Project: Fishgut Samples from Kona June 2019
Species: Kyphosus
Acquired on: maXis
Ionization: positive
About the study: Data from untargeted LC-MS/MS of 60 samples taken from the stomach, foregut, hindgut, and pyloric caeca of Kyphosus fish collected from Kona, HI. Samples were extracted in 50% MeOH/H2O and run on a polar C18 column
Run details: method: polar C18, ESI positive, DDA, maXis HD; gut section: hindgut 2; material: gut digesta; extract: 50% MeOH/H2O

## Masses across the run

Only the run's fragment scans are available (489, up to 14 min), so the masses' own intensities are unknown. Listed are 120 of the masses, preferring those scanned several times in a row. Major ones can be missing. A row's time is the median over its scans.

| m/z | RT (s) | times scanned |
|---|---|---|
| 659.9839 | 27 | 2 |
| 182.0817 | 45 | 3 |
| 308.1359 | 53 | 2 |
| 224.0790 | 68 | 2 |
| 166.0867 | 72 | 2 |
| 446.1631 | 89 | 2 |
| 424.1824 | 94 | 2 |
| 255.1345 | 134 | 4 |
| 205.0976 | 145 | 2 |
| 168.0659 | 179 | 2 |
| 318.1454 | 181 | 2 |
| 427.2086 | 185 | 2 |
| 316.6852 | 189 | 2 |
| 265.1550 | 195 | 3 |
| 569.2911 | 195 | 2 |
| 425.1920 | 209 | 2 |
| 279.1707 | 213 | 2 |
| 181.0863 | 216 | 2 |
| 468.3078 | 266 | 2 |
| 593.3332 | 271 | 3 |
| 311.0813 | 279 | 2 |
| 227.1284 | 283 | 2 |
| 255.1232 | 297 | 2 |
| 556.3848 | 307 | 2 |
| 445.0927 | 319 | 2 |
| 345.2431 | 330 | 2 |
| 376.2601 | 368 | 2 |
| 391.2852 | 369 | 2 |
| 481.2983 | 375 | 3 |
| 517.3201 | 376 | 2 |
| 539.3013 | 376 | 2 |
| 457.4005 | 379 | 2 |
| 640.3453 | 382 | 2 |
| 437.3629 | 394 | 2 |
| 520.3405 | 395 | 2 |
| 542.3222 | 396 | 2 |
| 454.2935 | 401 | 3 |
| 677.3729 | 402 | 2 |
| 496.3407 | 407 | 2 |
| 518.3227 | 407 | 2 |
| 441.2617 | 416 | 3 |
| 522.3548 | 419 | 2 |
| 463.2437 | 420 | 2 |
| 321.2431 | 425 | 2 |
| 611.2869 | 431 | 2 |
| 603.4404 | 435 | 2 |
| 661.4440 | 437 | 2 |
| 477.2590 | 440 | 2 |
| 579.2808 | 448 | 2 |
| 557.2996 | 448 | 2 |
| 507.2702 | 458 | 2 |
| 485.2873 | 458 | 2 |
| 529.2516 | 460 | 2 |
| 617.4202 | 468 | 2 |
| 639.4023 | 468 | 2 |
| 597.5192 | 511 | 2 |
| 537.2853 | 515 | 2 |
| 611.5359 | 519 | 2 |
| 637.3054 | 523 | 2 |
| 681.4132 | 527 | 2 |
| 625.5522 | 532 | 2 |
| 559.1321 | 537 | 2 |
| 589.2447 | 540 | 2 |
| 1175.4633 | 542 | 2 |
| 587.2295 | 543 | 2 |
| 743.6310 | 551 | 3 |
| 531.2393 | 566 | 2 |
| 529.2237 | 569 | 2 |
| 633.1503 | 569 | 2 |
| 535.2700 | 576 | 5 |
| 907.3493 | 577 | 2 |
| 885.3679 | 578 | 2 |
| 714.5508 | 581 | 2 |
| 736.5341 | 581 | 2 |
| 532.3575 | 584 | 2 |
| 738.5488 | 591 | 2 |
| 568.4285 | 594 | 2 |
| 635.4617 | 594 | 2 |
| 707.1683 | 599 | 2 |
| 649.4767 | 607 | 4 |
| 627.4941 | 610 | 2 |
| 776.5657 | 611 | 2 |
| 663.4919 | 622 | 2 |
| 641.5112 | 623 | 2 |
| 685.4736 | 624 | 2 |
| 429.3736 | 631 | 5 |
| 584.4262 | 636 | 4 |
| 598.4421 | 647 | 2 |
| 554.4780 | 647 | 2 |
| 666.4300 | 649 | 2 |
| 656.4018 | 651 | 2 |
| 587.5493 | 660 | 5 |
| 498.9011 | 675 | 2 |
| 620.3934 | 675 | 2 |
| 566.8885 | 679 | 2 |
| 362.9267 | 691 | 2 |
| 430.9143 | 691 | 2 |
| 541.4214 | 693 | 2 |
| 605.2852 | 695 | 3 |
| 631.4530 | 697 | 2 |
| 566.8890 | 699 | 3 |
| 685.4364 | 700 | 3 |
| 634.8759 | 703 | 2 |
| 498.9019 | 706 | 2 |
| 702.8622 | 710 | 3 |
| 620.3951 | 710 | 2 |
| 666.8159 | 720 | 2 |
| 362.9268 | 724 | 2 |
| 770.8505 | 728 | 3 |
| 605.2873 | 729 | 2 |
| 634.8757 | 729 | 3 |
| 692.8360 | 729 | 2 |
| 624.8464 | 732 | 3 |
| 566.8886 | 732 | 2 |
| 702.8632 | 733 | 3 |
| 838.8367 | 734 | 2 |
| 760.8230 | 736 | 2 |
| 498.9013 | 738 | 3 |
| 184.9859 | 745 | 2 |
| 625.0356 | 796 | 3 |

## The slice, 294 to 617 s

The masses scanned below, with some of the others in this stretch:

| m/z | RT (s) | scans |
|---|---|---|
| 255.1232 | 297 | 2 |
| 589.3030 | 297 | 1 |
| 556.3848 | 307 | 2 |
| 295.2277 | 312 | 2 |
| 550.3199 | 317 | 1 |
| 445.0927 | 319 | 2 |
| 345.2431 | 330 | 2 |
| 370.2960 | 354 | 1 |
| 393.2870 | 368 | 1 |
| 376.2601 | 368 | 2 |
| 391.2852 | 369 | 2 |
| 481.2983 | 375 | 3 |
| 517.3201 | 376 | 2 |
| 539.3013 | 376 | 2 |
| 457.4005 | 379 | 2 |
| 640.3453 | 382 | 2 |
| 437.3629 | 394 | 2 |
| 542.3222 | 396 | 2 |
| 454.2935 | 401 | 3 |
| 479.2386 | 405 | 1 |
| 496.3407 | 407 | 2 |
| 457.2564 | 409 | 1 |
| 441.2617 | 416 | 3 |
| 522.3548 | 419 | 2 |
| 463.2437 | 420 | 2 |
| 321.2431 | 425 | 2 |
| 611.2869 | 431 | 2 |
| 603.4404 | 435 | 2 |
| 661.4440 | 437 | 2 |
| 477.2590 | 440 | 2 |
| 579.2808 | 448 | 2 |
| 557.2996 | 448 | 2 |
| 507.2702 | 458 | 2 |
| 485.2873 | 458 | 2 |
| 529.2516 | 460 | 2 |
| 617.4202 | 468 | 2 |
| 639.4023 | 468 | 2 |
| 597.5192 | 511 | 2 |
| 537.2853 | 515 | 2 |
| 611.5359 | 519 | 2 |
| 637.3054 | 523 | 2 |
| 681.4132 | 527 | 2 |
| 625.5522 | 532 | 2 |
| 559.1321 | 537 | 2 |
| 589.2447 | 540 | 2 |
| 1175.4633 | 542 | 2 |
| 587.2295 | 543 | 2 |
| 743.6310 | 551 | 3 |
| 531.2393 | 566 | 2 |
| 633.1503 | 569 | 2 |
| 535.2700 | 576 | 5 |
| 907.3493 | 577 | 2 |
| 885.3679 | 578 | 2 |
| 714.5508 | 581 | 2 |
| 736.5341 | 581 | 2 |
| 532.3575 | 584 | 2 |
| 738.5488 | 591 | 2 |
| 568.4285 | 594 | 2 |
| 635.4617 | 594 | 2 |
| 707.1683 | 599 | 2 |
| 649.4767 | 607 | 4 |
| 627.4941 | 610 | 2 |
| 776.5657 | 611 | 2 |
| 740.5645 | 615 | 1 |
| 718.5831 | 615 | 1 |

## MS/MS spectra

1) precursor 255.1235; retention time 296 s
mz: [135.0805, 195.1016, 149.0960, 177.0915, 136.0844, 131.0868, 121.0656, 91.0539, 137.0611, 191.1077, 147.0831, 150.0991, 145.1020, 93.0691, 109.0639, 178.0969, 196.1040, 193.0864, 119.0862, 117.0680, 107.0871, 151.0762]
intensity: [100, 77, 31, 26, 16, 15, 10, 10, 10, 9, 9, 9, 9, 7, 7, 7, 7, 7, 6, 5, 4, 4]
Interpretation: C13H19O5+; most likely C13H18O5 as [M+H]+. No structure assigned. (p = 0.92).
Fragment ions:
- 91.0539 = C7H7+
- 119.0862 = C9H11+
- 121.0656 = C8H9O+
- 131.0868 = C10H11+
- 135.0805 = C9H11O+
- 137.0611 = C8H9O2+
- 145.1020 = C11H13+
- 149.0960 = C10H13O+
- 177.0915 = C11H13O2+ (loss of C2H6O3)
- 191.1077 = C12H15O2+ (loss of CH2O2 + H2O)
- 193.0864 = C11H13O3+ (loss of C2H6O2)
- 195.1016 = C11H15O3+ (loss of C2H4O2)
Structure candidates for C13H18O5 [M+H]+, most likely first:
- 3,4-dimethyl-5-carboxyethyl-2-furanbutanoic acid, Cc1c(CCCC(=O)O)oc(CCC(=O)O)c1C 0.26
- 4-methyl-5-carboxyethyl-2-furanpentanoic acid, Cc1cc(CCCCC(=O)O)oc1CCC(=O)O 0.11
- CC1CCC2CC(=O)OC3OC4CCC1C23OO4 0.09
- CC12CCC3CCCC4CC(=O)OC(O1)C34OO2 0.05
- CC12OCCC3(CCCC4CC(=O)OCC43O1)O2 0.04
- none of these 0.45

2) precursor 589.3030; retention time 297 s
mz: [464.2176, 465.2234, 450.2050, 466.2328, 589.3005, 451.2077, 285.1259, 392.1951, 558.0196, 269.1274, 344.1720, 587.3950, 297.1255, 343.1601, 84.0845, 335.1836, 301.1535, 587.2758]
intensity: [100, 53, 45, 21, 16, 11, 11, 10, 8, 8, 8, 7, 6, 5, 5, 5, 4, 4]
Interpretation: C33H41N4O6+; most likely C33H40N4O6 as [M+H]+. No structure assigned. (p = 0.97). Likely class: Tetrapyrroles and derivatives.
Fragment ions:
- 285.1259 = C19H15N3+•
- 297.1255 = C17H17N2O3+
- 464.2176 = C26H30N3O5+
- 589.3005 = precursor
Structure candidates for C33H40N4O6 [M+H]+, most likely first:
- CC=C1C(=CC2=NC(=Cc3[nH]c(CC4NC(=O)C(CC)=C4C)c(C)c3CCC(=O)O)C(CCC(=O)O)=C2C)NC(=O)C1C (in silico) 0.13
- none of these 0.87

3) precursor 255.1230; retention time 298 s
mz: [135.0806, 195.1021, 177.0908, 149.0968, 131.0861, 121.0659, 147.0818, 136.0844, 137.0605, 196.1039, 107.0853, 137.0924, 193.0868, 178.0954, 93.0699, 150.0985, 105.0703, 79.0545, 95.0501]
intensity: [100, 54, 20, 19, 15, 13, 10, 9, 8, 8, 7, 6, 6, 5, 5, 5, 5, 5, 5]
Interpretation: C13H19O5+; most likely C13H18O5 as [M+H]+. No structure assigned. (p = 0.92).
Fragment ions:
- 79.0545 = C6H7+
- 93.0699 = C7H9+
- 95.0501 = C6H7O+
- 105.0703 = C8H9+
- 107.0853 = C8H11+
- 121.0659 = C8H9O+
- 131.0861 = C10H11+
- 135.0806 = C9H11O+
- 137.0605 = C8H9O2+
- 147.0818 = C10H11O+
- 149.0968 = C10H13O+
- 177.0908 = C11H13O2+ (loss of C2H6O3)
- 193.0868 = C11H13O3+ (loss of C2H6O2)
- 195.1021 = C11H15O3+ (loss of C2H4O2)
Structure candidates for C13H18O5 [M+H]+, most likely first:
- 3,4-dimethyl-5-carboxyethyl-2-furanbutanoic acid, Cc1c(CCCC(=O)O)oc(CCC(=O)O)c1C 0.26
- 4-methyl-5-carboxyethyl-2-furanpentanoic acid, Cc1cc(CCCCC(=O)O)oc1CCC(=O)O 0.11
- CC1CCC2CC(=O)OC3OC4CCC1C23OO4 0.09
- CC12CCC3CCCC4CC(=O)OC(O1)C34OO2 0.05
- CC12OCCC3(CCCC4CC(=O)OCC43O1)O2 0.04
- none of these 0.45

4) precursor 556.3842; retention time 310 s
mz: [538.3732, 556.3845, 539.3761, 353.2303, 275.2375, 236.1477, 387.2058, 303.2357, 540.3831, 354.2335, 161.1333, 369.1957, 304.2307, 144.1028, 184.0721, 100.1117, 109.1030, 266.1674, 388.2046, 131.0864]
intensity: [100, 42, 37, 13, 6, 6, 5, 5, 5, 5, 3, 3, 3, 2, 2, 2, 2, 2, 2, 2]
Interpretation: Ion formula probably C30H54NO8+. (p = 0.69).
Fragment ions:
- 275.2375 = C19H31O+
- 538.3732 = C30H52NO7+ (loss of H2O)
- 556.3845 = precursor

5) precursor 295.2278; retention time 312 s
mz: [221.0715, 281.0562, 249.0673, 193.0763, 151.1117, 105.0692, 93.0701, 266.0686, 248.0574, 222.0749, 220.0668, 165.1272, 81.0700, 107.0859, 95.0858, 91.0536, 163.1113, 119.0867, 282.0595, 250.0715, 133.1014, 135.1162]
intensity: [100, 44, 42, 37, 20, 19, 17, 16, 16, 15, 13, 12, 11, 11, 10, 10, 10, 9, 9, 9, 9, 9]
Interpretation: Composition C18H31O3+; not identified further. This scan alone may not settle the call. Much of the strong signal is not assigned to this ion.

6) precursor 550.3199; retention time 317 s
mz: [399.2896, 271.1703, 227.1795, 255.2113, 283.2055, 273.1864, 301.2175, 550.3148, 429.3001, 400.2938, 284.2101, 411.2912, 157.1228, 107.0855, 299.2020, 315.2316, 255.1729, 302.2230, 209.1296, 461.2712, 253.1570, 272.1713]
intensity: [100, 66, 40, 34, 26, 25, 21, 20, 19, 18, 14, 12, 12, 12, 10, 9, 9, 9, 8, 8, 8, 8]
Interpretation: By mass alone: 157.1228 C9H17O2+, 107.0855 C8H11+. Formula: undetermined. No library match.

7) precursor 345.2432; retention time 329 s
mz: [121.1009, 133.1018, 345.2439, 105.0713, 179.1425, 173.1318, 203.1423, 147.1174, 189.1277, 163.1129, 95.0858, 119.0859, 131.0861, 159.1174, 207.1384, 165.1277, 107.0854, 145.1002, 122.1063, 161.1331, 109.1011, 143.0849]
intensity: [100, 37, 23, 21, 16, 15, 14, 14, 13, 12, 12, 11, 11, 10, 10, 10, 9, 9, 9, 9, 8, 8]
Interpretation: Composition C22H33O3+; not identified further. (p = 0.99).
Fragment ions:
- 95.0858 = C7H11+
- 107.0854 = C8H11+
- 109.1011 = C8H13+
- 119.0859 = C9H11+
- 121.1009 = C9H13+
- 131.0861 = C10H11+
- 133.1018 = C10H13+
- 147.1174 = C11H15+
- 159.1174 = C12H15+
- 161.1331 = C12H17+
- 163.1129 = C11H15O+
- 165.1277 = C11H17O+
- 189.1277 = C13H17O+
- 207.1384 = C13H19O2+
- 345.2439 = precursor

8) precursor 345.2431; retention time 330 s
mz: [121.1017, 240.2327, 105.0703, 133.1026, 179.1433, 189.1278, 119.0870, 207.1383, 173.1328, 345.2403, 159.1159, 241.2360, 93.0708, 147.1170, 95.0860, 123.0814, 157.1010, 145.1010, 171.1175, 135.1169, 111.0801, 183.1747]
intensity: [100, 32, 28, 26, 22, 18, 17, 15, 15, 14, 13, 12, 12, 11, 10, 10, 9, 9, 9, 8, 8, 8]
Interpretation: Composition C22H33O3+; not identified further. (p = 0.99).
Fragment ions:
- 93.0708 = C7H9+
- 95.0860 = C7H11+
- 105.0703 = C8H9+
- 111.0801 = C7H11O+
- 121.1017 = C9H13+
- 123.0814 = C8H11O+
- 135.1169 = C10H15+
- 145.1010 = C11H13+
- 147.1170 = C11H15+
- 157.1010 = C12H13+
- 171.1175 = C13H15+
- 173.1328 = C13H17+
- 179.1433 = C12H19O+
- 183.1747 = C12H23O+
- 189.1278 = C13H17O+
- 207.1383 = C13H19O2+
- 345.2403 = precursor

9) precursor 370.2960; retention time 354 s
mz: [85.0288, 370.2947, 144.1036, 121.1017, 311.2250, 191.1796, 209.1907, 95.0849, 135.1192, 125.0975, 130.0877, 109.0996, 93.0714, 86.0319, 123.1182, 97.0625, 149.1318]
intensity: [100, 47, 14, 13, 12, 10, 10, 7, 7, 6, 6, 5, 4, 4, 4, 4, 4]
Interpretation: Lipid: CAR 14:1 (C21H39NO4, [M+H]+). The chain is known only by its carbons and double bonds.
Fragment ions:
- 85.0288 = C4H5O2+
- 95.0849 = C7H11+
- 121.1017 = C9H13+
- 123.1182 = C9H15+
- 191.1796 = C14H23+
- 209.1907 = C14H25O+
- 370.2947 = precursor

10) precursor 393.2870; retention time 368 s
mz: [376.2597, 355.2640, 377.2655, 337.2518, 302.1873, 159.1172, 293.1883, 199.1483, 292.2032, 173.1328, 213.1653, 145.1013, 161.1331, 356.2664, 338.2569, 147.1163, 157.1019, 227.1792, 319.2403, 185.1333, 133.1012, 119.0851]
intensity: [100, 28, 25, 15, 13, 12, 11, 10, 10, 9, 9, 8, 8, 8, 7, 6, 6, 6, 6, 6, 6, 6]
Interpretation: Ion formula probably C21H37N4O3+. (p = 0.81).
Fragment ions:
- 119.0851 = C9H11+
- 133.1012 = C10H13+
- 145.1013 = C11H13+
- 147.1163 = C11H15+
- 157.1019 = C12H13+
- 159.1172 = C12H15+
- 161.1331 = C12H17+
- 173.1328 = C13H17+
- 185.1333 = C14H17+
- 199.1483 = C15H19+
- 213.1653 = C16H21+
- 227.1792 = C17H23+
- 292.2032 = C16H26N3O2+
- 293.1883 = C19H23N3+•
- 302.1873 = C19H26O3+•
- 319.2403 = C19H31N2O2+ (loss of C2H6N2O)
- 376.2597 = C21H34N3O3+ (loss of NH3)
Structure candidates for C21H33N3O3 [M+NH4]+, most likely first:
- CC(C)(C)C(=O)Nc1cc(NC(=O)C(C)(C)C)cc(NC(=O)C(C)(C)C)c1 0.30
- none of these 0.70

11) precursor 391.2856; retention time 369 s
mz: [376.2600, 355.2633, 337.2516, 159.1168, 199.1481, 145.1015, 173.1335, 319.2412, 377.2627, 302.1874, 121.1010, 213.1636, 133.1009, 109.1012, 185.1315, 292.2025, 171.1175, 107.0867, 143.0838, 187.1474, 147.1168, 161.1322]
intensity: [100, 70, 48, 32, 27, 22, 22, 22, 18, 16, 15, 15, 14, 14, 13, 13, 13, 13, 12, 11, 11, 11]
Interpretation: Composition C24H39O4+; not identified further. (p = 1.00). Likely class: Steroids and steroid derivatives.
Fragment ions:
- 107.0867 = C8H11+
- 109.1012 = C8H13+
- 121.1010 = C9H13+
- 133.1009 = C10H13+
- 145.1015 = C11H13+
- 147.1168 = C11H15+
- 159.1168 = C12H15+
- 161.1322 = C12H17+
- 171.1175 = C13H15+
- 173.1335 = C13H17+
- 199.1481 = C15H19+
- 213.1636 = C16H21+
- 302.1874 = C19H26O3+•
- 355.2633 = C24H35O2+ (loss of 2 H2O)
Structure candidates, most likely first:
- Apocholic acid, CC(CCC(=O)O)C1CCC2=C3CCC4CC(O)CCC4(C)C3CC(O)C21C as [M+H]+ 0.28
- Muricholic acid, CC(CCC(=O)O)C1CCC2C3C(O)C(O)C4CC(O)CCC4(C)C3CCC12C as [M+H-H2O]+ 0.04
- CC(CCC(=O)O)C1CCC2C3CC(=O)C4CC(O)CCC4(C)C3CCC12C as [M+H]+ 0.03
- none of these 0.65

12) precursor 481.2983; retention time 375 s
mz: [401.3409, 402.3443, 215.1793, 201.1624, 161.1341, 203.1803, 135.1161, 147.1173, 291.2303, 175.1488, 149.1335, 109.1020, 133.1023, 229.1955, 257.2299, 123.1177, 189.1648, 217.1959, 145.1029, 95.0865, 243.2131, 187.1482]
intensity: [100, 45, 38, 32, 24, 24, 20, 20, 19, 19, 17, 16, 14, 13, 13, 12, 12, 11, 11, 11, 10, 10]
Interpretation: C27H45O5S+; most likely C27H48O7S as [M+H-2H2O]+. No structure assigned. (p = 0.81). Likely class: Steroids and steroid derivatives.
Fragment ions:
- 95.0865 = C7H11+
- 109.1020 = C8H13+
- 123.1177 = C9H15+
- 133.1023 = C10H13+
- 147.1173 = C11H15+
- 149.1335 = C11H17+
- 175.1488 = C13H19+
- 187.1482 = C14H19+
- 189.1648 = C14H21+
- 203.1803 = C15H23+
- 215.1793 = C16H23+
- 217.1959 = C16H25+
- 229.1955 = C17H25+
- 257.2299 = C16H33S+
- 401.3409 = C27H45O2+ (loss of SO3)

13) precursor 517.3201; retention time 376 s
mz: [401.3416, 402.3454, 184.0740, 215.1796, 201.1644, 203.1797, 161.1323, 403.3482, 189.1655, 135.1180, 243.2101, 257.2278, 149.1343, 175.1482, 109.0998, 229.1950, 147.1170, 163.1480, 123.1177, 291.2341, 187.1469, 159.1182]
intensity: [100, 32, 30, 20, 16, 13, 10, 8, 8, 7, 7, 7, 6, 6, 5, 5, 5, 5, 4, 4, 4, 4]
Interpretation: Elutes with scan 12, and together they fit one molecule, C27H48O7S, as [M+H-2H2O]+ there and [M+H]+ here. The ion is then C27H49O7S+.

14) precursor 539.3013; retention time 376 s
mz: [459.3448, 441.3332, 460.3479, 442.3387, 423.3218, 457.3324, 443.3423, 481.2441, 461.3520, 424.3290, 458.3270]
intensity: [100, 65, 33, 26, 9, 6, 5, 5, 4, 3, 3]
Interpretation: C27H48NaO7S+; most likely C27H48O7S as [M+Na]+. No structure assigned. (p = 0.87). Likely class: Steroids and steroid derivatives.
Fragment ions:
- 441.3332 = C27H46NaO3+ (loss of H2O4S)
- 459.3448 = C27H48NaO4+ (loss of SO3)

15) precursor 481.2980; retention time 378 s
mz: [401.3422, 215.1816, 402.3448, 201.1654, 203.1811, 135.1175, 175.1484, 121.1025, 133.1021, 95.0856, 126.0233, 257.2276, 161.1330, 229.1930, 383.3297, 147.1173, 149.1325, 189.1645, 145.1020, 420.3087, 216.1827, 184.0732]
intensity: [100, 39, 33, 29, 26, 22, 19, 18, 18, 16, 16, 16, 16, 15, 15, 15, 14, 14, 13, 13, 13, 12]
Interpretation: C27H45O5S+; most likely C27H48O7S as [M+H-2H2O]+. No structure assigned. (p = 0.80). Likely class: Steroids and steroid derivatives.
Fragment ions:
- 95.0856 = C7H11+
- 121.1025 = C9H13+
- 133.1021 = C10H13+
- 135.1175 = C10H15+
- 145.1020 = C11H13+
- 147.1173 = C11H15+
- 149.1325 = C11H17+
- 161.1330 = C12H17+
- 175.1484 = C13H19+
- 189.1645 = C14H21+
- 257.2276 = C19H29+
- 401.3422 = C27H45O2+ (loss of SO3)
- 420.3087 = C26H44O2S+•

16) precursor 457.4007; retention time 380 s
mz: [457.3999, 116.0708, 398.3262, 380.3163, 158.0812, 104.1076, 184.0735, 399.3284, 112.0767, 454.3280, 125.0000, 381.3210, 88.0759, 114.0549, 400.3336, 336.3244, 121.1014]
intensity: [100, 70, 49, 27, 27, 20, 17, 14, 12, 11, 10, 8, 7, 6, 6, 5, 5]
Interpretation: Precursor loses C3H9N to 398.3262. Candidate ion formulas, none certain: C26H53N2O4+, score 0.69. Top candidate: [M+H]+ of C26H52N2O4. Assuming C26H53N2O4+: assigned ions: 398.3262 C23H44NO4+, 380.3163 C23H42NO3+, 158.0812 C7H12NO3+, 121.1014 C9H13+, 116.0708 C5H10NO2+, 114.0549 C5H8NO2+, 112.0767 C6H10NO+, 104.1076 C5H14NO+, 88.0759 C4H10NO+. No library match.

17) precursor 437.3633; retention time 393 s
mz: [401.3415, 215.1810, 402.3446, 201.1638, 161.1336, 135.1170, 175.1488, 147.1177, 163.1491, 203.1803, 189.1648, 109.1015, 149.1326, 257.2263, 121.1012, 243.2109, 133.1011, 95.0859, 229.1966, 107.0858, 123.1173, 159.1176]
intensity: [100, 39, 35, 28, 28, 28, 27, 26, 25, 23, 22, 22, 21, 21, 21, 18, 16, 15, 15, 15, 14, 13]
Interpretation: Tentatively CC(CCCC(CO)CO)C1CCC2C3C(O)CC4CC(O)CCC4(C)C3CCC12C or a related isomer (C27H48O4, [M+H]+). (p = 0.52). Likely class: Steroids and steroid derivatives.
Fragment ions:
- 95.0859 = C7H11+
- 107.0858 = C8H11+
- 109.1015 = C8H13+
- 121.1012 = C9H13+
- 123.1173 = C9H15+
- 133.1011 = C10H13+
- 135.1170 = C10H15+
- 147.1177 = C11H15+
- 149.1326 = C11H17+
- 159.1176 = C12H15+
- 161.1336 = C12H17+
- 163.1491 = C12H19+
- 175.1488 = C13H19+
- 189.1648 = C14H21+
- 201.1638 = C15H21+
- 203.1803 = C15H23+
- 215.1810 = C16H23+
- 229.1966 = C17H25+
- 401.3415 = C27H45O2+ (loss of 2 H2O)
Structure candidates for C27H48O4 [M+H]+, most likely first:
- CC(CCCC(CO)CO)C1CCC2C3C(O)CC4CC(O)CCC4(C)C3CCC12C 0.26
- none of these 0.74

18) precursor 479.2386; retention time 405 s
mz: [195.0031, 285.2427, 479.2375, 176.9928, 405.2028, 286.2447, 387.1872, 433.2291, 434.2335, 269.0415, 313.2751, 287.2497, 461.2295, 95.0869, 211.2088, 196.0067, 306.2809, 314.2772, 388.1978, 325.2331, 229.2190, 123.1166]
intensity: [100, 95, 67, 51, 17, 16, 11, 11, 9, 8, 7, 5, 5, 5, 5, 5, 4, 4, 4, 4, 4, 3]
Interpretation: Likely the lipid LPG 14:0 (C20H41O9P, [M+Na]+). (p = 0.88).
Fragment ions:
- 176.9928 = C3H7NaO5P+
- 195.0031 = C3H9NaO6P+
- 269.0415 = C6H15NaO8P+
- 285.2427 = C17H33O3+
- 313.2751 = C19H37O3+
- 405.2028 = C17H35NaO7P+ (loss of C3H6O2)
- 461.2295 = C20H39NaO8P+ (loss of H2O)
- 479.2375 = precursor

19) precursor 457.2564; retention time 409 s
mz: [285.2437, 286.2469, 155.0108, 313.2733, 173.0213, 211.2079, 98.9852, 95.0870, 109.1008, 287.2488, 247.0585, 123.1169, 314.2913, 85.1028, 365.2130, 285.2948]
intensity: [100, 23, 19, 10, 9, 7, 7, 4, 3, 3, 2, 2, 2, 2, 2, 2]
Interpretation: Appears at about the same time as scan 18, and together they fit one molecule, C20H41O9P, as [M+Na]+ there and [M+H]+ here. A weak lead: LPG 14:0, C20H41O9P, [M+H]+. (p = 0.68).
Fragment ions:
- 98.9852 = H4O4P+
- 155.0108 = C3H8O5P+
- 173.0213 = C3H10O6P+
- 285.2437 = C17H33O3+
- 313.2733 = C19H37O3+

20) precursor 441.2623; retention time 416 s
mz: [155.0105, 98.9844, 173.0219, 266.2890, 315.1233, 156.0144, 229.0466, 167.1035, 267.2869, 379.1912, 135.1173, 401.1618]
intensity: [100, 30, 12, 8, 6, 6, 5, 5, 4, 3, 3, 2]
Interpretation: A weak lead: LPG O-14:1, C20H41O8P, [M+H]+. (p = 0.55).
Fragment ions:
- 98.9844 = H4O4P+
- 155.0105 = C3H8O5P+
- 173.0219 = C3H10O6P+

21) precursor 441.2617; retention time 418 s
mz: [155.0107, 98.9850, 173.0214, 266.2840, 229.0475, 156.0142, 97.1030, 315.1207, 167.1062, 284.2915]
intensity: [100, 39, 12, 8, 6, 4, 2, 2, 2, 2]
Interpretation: A weak lead: LPG O-14:1, C20H41O8P, [M+H]+. (p = 0.55).
Fragment ions:
- 98.9850 = H4O4P+
- 155.0107 = C3H8O5P+
- 173.0214 = C3H10O6P+
- 229.0475 = C6H14O7P+

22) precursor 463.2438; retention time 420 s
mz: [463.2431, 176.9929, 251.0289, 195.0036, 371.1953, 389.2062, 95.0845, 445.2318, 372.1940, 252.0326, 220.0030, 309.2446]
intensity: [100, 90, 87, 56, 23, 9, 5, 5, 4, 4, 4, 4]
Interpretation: Comes out with scan 20, and together they fit one molecule, C20H41O8P, as [M+H]+ there and [M+Na]+ here. A weak lead: LPG O-14:1, C20H41O8P, [M+Na]+. (p = 0.62).
Fragment ions:
- 176.9929 = C3H7NaO5P+
- 195.0036 = C3H9NaO6P+
- 251.0289 = C6H13NaO7P+
- 309.2446 = C19H33O3+
- 371.1953 = C17H33NaO5P+ (loss of C3H8O3)
- 389.2062 = C17H35NaO6P+ (loss of C3H6O2)
- 445.2318 = C20H39NaO7P+ (loss of H2O)
- 463.2431 = precursor

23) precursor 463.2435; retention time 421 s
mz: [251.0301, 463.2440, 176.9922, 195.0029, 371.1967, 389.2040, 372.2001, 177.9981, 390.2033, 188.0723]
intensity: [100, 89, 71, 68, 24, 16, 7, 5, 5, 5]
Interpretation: Comes out with scan 20, and the two masses fit one molecule, C20H41O8P, as [M+H]+ there and [M+Na]+ here. A weak lead: LPG O-14:1, C20H41O8P, [M+Na]+. (p = 0.62).
Fragment ions:
- 176.9922 = C3H7NaO5P+
- 195.0029 = C3H9NaO6P+
- 251.0301 = C6H13NaO7P+
- 371.1967 = C17H33NaO5P+ (loss of C3H8O3)
- 463.2440 = precursor

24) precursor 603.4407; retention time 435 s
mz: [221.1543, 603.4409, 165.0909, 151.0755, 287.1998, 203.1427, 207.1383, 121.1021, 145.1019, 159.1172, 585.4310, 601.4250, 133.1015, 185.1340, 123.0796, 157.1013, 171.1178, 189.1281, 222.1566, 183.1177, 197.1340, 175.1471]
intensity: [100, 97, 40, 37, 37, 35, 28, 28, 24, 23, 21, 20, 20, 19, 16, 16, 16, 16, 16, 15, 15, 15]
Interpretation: Ion formula probably C40H59O4+. (p = 0.89). Likely class: Prenol lipids.
Fragment ions:
- 121.1021 = C9H13+
- 133.1015 = C10H13+
- 145.1019 = C11H13+
- 151.0755 = C9H11O2+
- 157.1013 = C12H13+
- 159.1172 = C12H15+
- 165.0909 = C10H13O2+
- 171.1178 = C13H15+
- 183.1177 = C14H15+
- 185.1340 = C14H17+
- 189.1281 = C13H17O+
- 197.1340 = C15H17+
- 203.1427 = C14H19O+
- 207.1383 = C13H19O2+
- 221.1543 = C14H21O2+
- 585.4310 = C40H57O3+ (loss of H2O)
- 603.4409 = precursor

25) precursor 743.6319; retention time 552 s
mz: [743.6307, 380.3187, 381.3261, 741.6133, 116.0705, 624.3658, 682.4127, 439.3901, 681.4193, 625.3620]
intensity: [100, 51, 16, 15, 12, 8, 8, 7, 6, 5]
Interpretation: By mass alone: 116.0705 C5H10NO2+. Candidate ion formulas, none certain: C46H83N2O5+, score 0.20. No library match.

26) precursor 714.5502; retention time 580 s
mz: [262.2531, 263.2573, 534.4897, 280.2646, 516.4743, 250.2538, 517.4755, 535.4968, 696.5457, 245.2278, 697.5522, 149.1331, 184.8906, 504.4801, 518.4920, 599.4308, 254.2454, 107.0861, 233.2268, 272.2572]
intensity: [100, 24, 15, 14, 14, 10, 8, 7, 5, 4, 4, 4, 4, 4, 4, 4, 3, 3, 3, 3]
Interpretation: A weak lead: HexCer 34:2;O3, C40H75NO9, [M+H]+. (p = 0.53).
Fragment ions:
- 149.1331 = C11H17+
- 245.2278 = C18H29+
- 250.2538 = C17H32N+
- 262.2531 = C18H32N+
- 280.2646 = C18H34NO+
- 534.4897 = C34H64NO3+
- 696.5457 = C40H74NO8+ (loss of H2O)

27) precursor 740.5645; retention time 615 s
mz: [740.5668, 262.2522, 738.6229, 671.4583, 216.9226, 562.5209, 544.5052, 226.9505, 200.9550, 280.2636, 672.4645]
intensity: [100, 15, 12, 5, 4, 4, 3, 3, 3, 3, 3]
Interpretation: Composition C40H79NNaO9+; not identified further. Another ion of the same compound would help confirm this.

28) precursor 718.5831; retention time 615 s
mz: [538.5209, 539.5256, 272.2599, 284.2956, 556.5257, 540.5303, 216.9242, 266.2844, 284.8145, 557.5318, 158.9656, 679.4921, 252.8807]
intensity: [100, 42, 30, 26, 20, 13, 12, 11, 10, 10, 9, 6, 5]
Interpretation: A weak lead: HexCer 34:0;O3, C40H79NO9, [M+H]+. (p = 0.65).
Fragment ions:
- 266.2844 = C18H36N+
- 272.2599 = C16H34NO2+
- 284.2956 = C18H38NO+
- 538.5209 = C34H68NO3+
- 557.5318 = C38H69O2+

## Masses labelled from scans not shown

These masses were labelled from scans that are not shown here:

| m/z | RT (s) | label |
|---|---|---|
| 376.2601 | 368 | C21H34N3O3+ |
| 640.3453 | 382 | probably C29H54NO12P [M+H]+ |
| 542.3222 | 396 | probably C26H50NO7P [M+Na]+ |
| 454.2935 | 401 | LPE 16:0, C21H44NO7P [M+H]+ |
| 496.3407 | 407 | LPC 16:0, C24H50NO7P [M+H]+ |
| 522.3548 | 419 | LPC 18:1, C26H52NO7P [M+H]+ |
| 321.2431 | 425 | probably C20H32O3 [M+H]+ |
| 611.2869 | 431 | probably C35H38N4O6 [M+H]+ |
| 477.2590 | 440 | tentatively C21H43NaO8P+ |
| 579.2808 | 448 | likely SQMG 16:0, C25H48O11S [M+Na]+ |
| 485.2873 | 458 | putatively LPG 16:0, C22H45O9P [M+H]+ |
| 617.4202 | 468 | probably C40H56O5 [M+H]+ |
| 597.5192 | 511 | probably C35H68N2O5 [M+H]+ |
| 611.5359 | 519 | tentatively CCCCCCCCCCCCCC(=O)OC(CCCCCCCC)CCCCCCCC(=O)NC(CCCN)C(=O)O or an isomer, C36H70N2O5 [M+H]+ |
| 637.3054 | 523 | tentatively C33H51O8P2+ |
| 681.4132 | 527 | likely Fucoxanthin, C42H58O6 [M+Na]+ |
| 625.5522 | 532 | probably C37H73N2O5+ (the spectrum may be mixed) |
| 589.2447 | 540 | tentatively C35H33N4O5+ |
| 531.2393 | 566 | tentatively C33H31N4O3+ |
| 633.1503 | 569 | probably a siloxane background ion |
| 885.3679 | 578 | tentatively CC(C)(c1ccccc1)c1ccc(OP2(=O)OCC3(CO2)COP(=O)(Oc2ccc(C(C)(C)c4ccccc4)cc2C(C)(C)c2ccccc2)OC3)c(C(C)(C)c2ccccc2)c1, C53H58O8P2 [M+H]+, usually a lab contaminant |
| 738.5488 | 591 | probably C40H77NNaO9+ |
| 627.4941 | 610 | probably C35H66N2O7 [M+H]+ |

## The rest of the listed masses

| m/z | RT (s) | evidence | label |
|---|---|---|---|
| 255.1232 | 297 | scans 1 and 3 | probably C13H18O5 [M+H]+ |
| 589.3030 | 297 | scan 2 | probably C33H40N4O6 [M+H]+ |
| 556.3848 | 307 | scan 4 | tentatively C30H54NO8+ |
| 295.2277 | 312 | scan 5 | probably C18H31O3+ (the spectrum may be mixed) |
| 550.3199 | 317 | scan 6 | unlabelled |
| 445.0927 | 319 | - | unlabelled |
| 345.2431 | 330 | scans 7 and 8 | C22H33O3+ |
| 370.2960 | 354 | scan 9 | CAR 14:1, C21H39NO4 [M+H]+ |
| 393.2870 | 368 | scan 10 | tentatively C21H37N4O3+ |
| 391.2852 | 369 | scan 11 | C24H39O4+ |
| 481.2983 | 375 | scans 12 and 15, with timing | probably [M+H-2H2O]+ of the molecule that gives 517.3201 (C27H48O7S) |
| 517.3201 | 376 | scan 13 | probably C27H48O7S [M+H]+ |
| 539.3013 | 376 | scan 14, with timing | probably [M+Na]+ of the molecule that gives 517.3201 (C27H48O7S) |
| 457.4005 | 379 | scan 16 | unlabelled |
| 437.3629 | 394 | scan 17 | tentatively CC(CCCC(CO)CO)C1CCC2C3C(O)CC4CC(O)CCC4(C)C3CCC12C or an isomer, C27H48O4 [M+H]+ |
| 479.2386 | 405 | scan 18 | likely LPG 14:0, C20H41O9P [M+Na]+ |
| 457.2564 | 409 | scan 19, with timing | probably [M+H]+ of the molecule that gives 479.2386 (likely LPG 14:0) |
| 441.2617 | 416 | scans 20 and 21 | tentatively LPG O-14:1, C20H41O8P [M+H]+ |
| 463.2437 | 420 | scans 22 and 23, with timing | probably [M+Na]+ of the molecule that gives 441.2617 (tentatively LPG O-14:1) |
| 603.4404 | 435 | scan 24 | tentatively C40H59O4+ |
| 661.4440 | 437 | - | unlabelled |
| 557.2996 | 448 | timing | probably [M+H]+ of the molecule that gives 579.2808 (likely SQMG 16:0) |
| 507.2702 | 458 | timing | probably [M+Na]+ of the molecule that gives 485.2873 (putatively LPG 16:0) |
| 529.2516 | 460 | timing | probably [M+2Na-H]+ of the molecule that gives 485.2873 (putatively LPG 16:0) |
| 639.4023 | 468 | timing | probably [M+Na]+ of the molecule that gives 617.4202 (C40H56O5) |
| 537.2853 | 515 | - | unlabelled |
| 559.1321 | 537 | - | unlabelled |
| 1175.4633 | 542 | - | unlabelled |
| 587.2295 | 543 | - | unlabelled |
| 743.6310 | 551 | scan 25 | unlabelled |
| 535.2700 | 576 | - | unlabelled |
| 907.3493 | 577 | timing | probably [M+Na]+ of the molecule that gives 885.3679 (C53H58O8P2), usually a lab contaminant |
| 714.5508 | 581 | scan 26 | tentatively HexCer 34:2;O3, C40H75NO9 [M+H]+ |
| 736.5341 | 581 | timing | probably [M+Na]+ of the molecule that gives 714.5508 (tentatively HexCer 34:2;O3) |
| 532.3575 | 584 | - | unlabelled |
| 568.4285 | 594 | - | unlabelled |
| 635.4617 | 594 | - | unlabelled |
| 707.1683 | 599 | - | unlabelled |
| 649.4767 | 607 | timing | probably [M+Na]+ of the molecule that gives 627.4941 (C35H66N2O7) |
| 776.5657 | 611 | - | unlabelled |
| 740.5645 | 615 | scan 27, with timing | probably [M+Na]+ of the molecule that gives 718.5831 (tentatively HexCer 34:0;O3) |
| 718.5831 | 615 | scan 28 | tentatively HexCer 34:0;O3, C40H79NO9 [M+H]+ |

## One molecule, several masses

- At 376 s, 3 masses probably come from one molecule, C27H48O7S: 517.3201 [M+H]+, 539.3013 [M+Na]+ and 481.2983 [M+H-2H2O]+.
- At 405 s, 2 masses probably come from one molecule, likely LPG 14:0 (C20H41O9P): 479.2386 [M+Na]+ and 457.2564 [M+H]+.
- At 416 s, 2 masses probably come from one molecule, tentatively LPG O-14:1 (C20H41O8P): 441.2617 [M+H]+ and 463.2437 [M+Na]+.
- At 448 s, 2 masses probably come from one molecule, likely SQMG 16:0 (C25H48O11S): 579.2808 [M+Na]+ and 557.2996 [M+H]+.
- At 458 s, 3 masses probably come from one molecule, putatively LPG 16:0 (C22H45O9P): 485.2873 [M+H]+, 507.2702 [M+Na]+ and 529.2516 [M+2Na-H]+.
- At 468 s, 2 masses probably come from one molecule, C40H56O5: 617.4202 [M+H]+ and 639.4023 [M+Na]+.
- At 578 s, 2 masses probably come from one molecule, tentatively CC(C)(c1ccccc1)c1ccc(OP2(=O)OCC3(CO2)COP(=O)(Oc2ccc(C(C)(C)c4ccccc4)cc2C(C)(C)c2ccccc2)OC3)c(C(C)(C)c2ccccc2)c1 (C53H58O8P2), usually a lab contaminant: 885.3679 [M+H]+ and 907.3493 [M+Na]+.
- At 581 s, 2 masses probably come from one molecule, tentatively HexCer 34:2;O3 (C40H75NO9): 714.5508 [M+H]+ and 736.5341 [M+Na]+.
- At 610 s, 2 masses probably come from one molecule, C35H66N2O7: 627.4941 [M+H]+ and 649.4767 [M+Na]+.
- At 615 s, 2 masses probably come from one molecule, tentatively HexCer 34:0;O3 (C40H79NO9): 718.5831 [M+H]+ and 740.5645 [M+Na]+.